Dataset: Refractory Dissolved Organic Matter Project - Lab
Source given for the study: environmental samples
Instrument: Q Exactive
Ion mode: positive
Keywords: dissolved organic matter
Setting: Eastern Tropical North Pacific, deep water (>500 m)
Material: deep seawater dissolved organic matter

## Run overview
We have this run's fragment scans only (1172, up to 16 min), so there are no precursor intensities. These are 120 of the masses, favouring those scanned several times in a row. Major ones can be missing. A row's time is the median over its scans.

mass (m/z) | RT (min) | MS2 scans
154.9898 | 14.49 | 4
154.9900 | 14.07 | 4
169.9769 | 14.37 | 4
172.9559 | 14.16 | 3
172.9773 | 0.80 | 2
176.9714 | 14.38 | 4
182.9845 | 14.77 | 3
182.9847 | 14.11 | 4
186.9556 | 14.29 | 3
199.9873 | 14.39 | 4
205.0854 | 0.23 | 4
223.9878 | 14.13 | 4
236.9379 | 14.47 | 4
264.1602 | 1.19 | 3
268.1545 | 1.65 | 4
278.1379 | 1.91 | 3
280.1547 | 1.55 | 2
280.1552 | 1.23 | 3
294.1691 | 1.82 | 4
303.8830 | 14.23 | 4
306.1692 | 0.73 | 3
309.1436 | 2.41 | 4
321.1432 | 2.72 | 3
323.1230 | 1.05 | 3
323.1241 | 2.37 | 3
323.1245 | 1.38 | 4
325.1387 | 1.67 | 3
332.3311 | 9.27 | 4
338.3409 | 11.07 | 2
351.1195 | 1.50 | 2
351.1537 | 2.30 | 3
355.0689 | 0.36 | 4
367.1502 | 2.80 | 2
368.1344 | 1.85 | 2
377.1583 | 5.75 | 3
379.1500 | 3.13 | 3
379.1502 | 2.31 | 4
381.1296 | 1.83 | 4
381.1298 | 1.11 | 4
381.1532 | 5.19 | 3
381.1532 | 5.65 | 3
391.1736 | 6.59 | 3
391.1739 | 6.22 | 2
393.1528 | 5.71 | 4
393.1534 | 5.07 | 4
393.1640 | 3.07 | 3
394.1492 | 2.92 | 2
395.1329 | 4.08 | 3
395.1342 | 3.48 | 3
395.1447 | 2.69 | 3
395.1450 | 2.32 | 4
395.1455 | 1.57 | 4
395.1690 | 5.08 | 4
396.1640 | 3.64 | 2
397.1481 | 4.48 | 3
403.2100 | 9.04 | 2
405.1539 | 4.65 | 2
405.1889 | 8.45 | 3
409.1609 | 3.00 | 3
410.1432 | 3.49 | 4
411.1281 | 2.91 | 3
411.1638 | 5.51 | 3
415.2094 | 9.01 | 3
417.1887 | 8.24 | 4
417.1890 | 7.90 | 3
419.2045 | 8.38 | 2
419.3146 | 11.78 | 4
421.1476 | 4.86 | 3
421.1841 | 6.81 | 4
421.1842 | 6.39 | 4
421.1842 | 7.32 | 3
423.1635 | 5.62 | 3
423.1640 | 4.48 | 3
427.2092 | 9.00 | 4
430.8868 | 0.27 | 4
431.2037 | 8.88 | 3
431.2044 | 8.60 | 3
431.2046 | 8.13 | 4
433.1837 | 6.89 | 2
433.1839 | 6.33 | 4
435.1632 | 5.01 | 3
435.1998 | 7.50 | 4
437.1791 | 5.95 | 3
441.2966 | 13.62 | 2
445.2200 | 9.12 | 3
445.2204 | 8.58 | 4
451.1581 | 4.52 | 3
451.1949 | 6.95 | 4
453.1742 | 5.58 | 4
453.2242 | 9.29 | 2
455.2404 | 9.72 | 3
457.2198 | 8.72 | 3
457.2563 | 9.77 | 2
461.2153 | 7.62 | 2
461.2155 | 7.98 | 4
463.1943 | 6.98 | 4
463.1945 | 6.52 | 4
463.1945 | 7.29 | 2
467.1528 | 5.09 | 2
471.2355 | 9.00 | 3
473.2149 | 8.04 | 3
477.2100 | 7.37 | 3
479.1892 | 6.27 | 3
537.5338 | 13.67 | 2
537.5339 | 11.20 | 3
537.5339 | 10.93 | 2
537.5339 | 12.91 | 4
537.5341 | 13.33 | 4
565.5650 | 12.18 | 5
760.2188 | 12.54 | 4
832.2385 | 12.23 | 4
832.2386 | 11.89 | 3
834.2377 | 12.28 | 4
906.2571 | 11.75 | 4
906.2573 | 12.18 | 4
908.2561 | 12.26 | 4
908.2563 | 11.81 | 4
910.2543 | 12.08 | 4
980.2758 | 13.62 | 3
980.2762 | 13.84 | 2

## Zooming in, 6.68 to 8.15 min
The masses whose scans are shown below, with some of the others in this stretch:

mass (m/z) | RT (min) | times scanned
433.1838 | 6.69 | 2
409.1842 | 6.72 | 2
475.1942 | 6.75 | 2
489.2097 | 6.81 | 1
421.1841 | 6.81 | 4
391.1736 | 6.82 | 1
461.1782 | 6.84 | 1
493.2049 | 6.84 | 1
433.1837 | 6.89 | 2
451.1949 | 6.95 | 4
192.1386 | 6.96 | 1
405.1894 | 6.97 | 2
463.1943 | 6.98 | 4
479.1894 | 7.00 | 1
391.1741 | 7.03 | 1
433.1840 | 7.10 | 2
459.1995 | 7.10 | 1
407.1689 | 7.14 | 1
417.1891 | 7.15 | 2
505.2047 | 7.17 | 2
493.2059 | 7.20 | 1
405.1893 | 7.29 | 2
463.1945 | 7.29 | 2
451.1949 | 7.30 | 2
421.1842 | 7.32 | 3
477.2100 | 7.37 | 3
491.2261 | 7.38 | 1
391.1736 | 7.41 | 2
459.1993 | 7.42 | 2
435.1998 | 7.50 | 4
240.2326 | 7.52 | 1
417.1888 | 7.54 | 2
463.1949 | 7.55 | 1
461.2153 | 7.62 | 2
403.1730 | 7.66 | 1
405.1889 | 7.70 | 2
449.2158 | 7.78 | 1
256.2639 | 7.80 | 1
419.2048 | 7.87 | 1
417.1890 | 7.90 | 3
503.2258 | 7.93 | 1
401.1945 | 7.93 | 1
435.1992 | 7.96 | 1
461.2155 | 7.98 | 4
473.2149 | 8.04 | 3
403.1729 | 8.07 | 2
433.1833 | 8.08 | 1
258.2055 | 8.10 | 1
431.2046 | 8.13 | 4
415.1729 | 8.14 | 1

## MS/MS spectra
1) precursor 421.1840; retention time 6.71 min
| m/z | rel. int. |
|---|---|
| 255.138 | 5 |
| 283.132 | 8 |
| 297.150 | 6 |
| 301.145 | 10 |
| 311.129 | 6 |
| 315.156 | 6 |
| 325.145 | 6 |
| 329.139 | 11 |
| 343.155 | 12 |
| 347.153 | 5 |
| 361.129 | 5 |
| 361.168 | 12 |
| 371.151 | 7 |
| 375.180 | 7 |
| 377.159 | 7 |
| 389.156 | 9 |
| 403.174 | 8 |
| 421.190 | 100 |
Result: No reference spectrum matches. Formula: undetermined. Precursor loses H2O to 403.174, CH4O to 389.156.

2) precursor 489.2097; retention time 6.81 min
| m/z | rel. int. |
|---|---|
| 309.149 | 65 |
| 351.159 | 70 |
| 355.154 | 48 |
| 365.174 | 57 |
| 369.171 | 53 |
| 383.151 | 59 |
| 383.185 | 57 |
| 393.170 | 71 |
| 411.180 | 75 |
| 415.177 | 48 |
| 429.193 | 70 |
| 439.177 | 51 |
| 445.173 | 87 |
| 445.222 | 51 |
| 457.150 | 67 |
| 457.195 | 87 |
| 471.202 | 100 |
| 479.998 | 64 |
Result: Tentative composition C26H33O9+. A better scan would help confirm this.

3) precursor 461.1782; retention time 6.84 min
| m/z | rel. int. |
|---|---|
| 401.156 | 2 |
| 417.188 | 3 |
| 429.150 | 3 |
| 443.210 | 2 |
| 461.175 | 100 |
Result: Assigned product ions: 429.150 C21H26NaO8+, 417.188 C21H30NaO7+. Tentative composition C22H30NaO9+.

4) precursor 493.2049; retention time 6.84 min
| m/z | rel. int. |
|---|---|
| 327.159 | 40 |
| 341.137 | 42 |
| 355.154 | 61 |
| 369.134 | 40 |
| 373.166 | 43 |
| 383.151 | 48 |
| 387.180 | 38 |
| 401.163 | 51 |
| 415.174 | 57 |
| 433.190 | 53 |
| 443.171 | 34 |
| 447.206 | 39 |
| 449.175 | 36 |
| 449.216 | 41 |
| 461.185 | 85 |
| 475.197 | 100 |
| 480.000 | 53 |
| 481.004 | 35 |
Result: Tentative composition C25H33O10+. A better scan would help confirm this.

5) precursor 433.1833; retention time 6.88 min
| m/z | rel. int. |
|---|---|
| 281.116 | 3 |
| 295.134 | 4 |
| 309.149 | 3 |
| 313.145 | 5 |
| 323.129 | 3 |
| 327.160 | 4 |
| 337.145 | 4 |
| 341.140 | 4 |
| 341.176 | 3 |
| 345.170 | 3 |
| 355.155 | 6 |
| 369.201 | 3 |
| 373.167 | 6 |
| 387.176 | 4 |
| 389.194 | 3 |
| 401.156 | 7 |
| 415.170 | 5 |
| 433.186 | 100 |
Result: Tentative composition C23H29O8+. A better scan would help confirm this.

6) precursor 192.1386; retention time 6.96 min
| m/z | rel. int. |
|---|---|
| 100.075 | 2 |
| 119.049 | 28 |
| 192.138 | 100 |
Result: Fragment formulas: 119.049 C8H7O+, 100.075 C5H10NO+. The ion is C12H18NO+.

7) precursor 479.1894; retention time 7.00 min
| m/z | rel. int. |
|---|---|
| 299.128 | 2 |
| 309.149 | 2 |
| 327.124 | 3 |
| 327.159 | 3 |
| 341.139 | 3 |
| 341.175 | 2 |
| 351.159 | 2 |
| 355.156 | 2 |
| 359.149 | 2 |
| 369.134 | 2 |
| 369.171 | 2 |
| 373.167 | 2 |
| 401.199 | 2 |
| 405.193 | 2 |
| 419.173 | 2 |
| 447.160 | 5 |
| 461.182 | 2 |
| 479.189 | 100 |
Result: The ion is C24H31O10+. A better scan would help confirm this.

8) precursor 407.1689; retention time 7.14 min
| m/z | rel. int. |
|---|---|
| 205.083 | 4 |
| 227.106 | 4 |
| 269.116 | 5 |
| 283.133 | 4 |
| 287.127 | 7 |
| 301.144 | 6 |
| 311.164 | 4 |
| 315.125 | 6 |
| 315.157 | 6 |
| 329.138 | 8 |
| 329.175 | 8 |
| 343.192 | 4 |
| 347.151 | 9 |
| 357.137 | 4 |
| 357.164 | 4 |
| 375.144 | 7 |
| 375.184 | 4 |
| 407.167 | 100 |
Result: Assigned ions: 315.157 C19H23O4+, 287.127 C17H19O4+. Ion C21H27O8+, likely [M+H]+ of C21H26O8; structure open.

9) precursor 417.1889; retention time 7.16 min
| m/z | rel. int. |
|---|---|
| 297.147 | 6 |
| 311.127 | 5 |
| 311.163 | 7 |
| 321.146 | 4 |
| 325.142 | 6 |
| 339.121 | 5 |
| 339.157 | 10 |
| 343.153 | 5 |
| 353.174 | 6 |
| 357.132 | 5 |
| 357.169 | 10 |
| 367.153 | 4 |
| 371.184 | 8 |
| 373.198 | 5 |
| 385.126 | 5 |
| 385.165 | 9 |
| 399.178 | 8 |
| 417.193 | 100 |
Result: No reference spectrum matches. Formula candidates: C23H29O7+ 0.88. The first would be C23H28O7 as [M+H]+. Precursor loses H2O to 399.178, CO2 to 373.198, CH2O2 to 371.184.

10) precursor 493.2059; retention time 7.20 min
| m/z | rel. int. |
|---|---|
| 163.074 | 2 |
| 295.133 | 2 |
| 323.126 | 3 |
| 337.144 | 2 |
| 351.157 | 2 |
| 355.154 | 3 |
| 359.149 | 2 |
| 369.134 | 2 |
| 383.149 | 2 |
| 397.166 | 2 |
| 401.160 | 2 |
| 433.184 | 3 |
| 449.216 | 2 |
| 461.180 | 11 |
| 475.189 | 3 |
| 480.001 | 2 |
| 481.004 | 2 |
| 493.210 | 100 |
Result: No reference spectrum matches. Formula: undetermined. Precursor loses CH4O to 461.180, CO2 to 449.216, C2H4O2 to 433.184.

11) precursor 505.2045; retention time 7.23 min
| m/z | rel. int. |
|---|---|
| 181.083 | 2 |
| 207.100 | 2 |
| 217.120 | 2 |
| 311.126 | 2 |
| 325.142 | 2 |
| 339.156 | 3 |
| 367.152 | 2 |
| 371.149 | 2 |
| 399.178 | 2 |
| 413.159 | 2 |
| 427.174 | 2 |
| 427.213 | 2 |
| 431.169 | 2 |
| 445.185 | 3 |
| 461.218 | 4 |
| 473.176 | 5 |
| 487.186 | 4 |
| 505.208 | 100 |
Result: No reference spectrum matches. Formula: undetermined. Precursor loses C6H12O6 to 325.142.

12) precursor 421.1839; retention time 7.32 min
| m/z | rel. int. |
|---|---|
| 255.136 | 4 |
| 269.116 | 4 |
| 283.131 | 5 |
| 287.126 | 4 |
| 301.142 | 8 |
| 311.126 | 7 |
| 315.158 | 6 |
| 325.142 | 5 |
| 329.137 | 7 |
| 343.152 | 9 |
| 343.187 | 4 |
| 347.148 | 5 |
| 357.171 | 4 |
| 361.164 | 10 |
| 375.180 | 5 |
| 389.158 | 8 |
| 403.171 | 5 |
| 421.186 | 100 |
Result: Peaks explained: 361.164 C20H25O6+, 343.152 C20H23O5+. Ion C22H29O8+, likely [M+H]+ of C22H28O8; structure open.

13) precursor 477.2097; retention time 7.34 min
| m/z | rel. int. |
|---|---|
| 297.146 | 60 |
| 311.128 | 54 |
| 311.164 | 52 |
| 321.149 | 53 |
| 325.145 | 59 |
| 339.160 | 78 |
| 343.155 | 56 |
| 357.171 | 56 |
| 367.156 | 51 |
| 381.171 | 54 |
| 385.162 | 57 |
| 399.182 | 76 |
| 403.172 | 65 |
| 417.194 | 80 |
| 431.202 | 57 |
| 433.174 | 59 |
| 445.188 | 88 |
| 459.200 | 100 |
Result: The ion is C25H33O9+. A better scan would help confirm this.

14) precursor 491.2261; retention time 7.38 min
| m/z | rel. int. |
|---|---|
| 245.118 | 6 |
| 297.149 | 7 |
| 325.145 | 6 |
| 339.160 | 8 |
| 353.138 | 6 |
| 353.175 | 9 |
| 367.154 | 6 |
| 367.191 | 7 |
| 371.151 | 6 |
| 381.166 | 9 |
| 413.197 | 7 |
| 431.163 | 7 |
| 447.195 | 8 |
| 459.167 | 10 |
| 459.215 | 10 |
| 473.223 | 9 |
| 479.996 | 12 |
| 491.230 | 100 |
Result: Tentative composition C26H35O9+. A better scan would help confirm this.

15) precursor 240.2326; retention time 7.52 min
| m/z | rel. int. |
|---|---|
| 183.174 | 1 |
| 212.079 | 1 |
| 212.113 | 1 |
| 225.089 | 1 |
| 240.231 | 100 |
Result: The ion is C15H30NO+. May be an in-source fragment.

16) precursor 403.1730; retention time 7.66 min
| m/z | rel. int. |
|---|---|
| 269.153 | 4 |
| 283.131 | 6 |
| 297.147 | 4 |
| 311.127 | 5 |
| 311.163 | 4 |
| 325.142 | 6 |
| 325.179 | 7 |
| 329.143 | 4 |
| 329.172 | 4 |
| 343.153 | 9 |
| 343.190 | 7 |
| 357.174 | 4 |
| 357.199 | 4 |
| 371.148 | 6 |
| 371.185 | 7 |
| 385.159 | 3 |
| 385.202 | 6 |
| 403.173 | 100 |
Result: Ion C22H27O7+, likely [M+H]+ of C22H26O7; structure open. A better scan would help confirm this.

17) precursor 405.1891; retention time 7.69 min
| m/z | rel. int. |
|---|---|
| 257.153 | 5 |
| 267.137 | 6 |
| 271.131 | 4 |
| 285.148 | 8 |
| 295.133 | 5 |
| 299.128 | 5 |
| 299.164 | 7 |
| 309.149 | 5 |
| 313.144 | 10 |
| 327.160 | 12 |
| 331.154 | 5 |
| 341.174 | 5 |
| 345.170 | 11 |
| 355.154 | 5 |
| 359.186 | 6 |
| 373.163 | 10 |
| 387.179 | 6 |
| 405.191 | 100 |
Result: Fragment formulas: 373.163 C21H25O6+, 285.148 C18H21O3+. Ion C22H29O7+, likely [M+H]+ of C22H28O7; structure open.

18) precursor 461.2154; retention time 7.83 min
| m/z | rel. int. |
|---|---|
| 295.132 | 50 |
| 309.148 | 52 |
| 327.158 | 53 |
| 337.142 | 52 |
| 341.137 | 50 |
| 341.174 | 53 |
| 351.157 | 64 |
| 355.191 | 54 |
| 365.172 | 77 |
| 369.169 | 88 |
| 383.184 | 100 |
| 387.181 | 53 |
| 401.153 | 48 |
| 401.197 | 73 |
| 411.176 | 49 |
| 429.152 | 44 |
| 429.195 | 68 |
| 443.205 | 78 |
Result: Tentative composition C25H33O8+. A better scan would help confirm this.

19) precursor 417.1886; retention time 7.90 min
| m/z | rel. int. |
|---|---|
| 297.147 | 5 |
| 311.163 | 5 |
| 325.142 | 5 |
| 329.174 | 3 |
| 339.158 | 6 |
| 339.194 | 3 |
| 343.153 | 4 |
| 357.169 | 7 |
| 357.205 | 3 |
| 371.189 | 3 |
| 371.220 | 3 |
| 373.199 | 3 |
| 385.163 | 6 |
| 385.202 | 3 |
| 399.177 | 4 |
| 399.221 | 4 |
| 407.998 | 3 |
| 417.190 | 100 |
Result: Tentative composition C23H29O7+. May be an in-source fragment.

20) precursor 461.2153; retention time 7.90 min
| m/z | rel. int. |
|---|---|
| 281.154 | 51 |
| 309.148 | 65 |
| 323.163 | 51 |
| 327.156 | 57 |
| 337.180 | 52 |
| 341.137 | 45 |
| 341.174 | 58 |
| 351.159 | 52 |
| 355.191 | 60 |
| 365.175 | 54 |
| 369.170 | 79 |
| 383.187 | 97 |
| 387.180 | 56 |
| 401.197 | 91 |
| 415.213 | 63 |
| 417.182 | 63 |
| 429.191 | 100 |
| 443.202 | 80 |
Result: Peaks explained: 369.170 C22H25O5+, 341.174 C21H25O4+, 327.156 C20H23O4+, 309.148 C20H21O3+. Tentative composition C25H33O8+.

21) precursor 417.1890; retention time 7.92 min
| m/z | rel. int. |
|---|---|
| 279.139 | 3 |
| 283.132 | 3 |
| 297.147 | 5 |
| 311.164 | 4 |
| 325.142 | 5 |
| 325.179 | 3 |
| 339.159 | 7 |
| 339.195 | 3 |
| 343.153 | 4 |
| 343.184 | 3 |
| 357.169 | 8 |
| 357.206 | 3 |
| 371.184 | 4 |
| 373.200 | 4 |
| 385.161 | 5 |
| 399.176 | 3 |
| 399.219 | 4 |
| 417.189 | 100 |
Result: Tentative composition C23H29O7+. May be an in-source fragment.

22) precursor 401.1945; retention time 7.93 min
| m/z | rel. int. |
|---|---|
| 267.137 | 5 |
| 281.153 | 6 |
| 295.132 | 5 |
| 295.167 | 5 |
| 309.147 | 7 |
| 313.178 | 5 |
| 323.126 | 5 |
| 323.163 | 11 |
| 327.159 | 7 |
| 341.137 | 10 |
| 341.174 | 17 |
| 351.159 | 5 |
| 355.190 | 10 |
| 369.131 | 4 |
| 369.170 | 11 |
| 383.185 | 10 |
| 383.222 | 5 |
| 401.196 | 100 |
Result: Tentative composition C23H29O6+. This ion alone may not settle the call.

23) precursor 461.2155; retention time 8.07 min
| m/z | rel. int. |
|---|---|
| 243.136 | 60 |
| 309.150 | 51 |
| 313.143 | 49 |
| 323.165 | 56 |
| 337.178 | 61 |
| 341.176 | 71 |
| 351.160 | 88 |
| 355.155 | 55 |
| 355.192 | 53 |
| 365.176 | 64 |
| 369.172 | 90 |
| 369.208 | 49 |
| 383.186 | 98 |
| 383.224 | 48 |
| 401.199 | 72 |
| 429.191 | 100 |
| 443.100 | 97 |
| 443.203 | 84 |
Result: The ion is C25H33O8+. A better scan would help confirm this.

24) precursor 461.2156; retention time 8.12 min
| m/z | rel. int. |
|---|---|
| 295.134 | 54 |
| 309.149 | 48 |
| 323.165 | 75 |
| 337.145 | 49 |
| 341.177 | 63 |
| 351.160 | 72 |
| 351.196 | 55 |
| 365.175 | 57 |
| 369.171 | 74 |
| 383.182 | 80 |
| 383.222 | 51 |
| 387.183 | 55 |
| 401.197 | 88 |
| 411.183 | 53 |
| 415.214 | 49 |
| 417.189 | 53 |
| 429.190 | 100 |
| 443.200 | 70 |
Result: The ion is C25H33O8+. A better scan would help confirm this.

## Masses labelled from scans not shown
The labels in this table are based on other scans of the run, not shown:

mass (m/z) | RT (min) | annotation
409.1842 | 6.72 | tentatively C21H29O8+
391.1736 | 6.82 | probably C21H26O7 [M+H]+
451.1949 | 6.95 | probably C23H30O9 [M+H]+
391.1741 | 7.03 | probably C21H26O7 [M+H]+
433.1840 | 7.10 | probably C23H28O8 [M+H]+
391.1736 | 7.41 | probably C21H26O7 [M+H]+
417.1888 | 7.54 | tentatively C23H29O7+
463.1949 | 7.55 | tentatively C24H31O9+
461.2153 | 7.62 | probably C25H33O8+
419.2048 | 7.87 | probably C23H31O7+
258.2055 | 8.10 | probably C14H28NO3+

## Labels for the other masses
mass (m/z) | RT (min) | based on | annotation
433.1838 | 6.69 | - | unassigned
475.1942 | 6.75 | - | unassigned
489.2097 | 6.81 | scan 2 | tentatively C26H33O9+
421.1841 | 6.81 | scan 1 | unassigned
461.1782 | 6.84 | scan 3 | tentatively C22H30NaO9+
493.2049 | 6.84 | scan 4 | tentatively C25H33O10+
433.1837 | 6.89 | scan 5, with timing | probably [M+H-H2O]+ of the molecule that gives 451.1949 (C23H30O9)
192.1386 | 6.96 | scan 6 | C12H18NO+
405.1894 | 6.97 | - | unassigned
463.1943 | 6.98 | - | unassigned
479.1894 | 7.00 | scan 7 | probably C24H31O10+
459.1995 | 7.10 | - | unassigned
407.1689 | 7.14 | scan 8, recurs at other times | probably C21H26O8 [M+H]+ (perhaps background, or a peak's tail)
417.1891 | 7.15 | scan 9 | unassigned
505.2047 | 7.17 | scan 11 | unassigned
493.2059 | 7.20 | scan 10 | unassigned
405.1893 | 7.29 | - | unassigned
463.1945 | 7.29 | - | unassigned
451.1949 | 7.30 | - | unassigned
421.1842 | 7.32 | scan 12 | probably C22H28O8 [M+H]+
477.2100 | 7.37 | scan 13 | probably C25H33O9+
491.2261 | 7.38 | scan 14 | tentatively C26H35O9+
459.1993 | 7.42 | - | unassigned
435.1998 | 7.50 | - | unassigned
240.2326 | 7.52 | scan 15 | probably C15H30NO+
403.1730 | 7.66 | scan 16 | probably C22H26O7 [M+H]+
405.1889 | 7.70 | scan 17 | probably C22H28O7 [M+H]+
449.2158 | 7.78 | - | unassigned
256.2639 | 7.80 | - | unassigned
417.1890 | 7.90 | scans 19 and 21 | tentatively C23H29O7+
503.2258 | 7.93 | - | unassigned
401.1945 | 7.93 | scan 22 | tentatively C23H29O6+
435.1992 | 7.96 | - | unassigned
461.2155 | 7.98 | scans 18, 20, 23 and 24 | tentatively C25H33O8+
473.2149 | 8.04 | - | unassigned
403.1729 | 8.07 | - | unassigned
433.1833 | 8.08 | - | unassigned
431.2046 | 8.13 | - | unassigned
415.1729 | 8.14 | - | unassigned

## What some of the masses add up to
- At 6.95 min, 2 masses probably come from one molecule, C23H30O9: 451.1949 [M+H]+ and 433.1837 [M+H-H2O]+.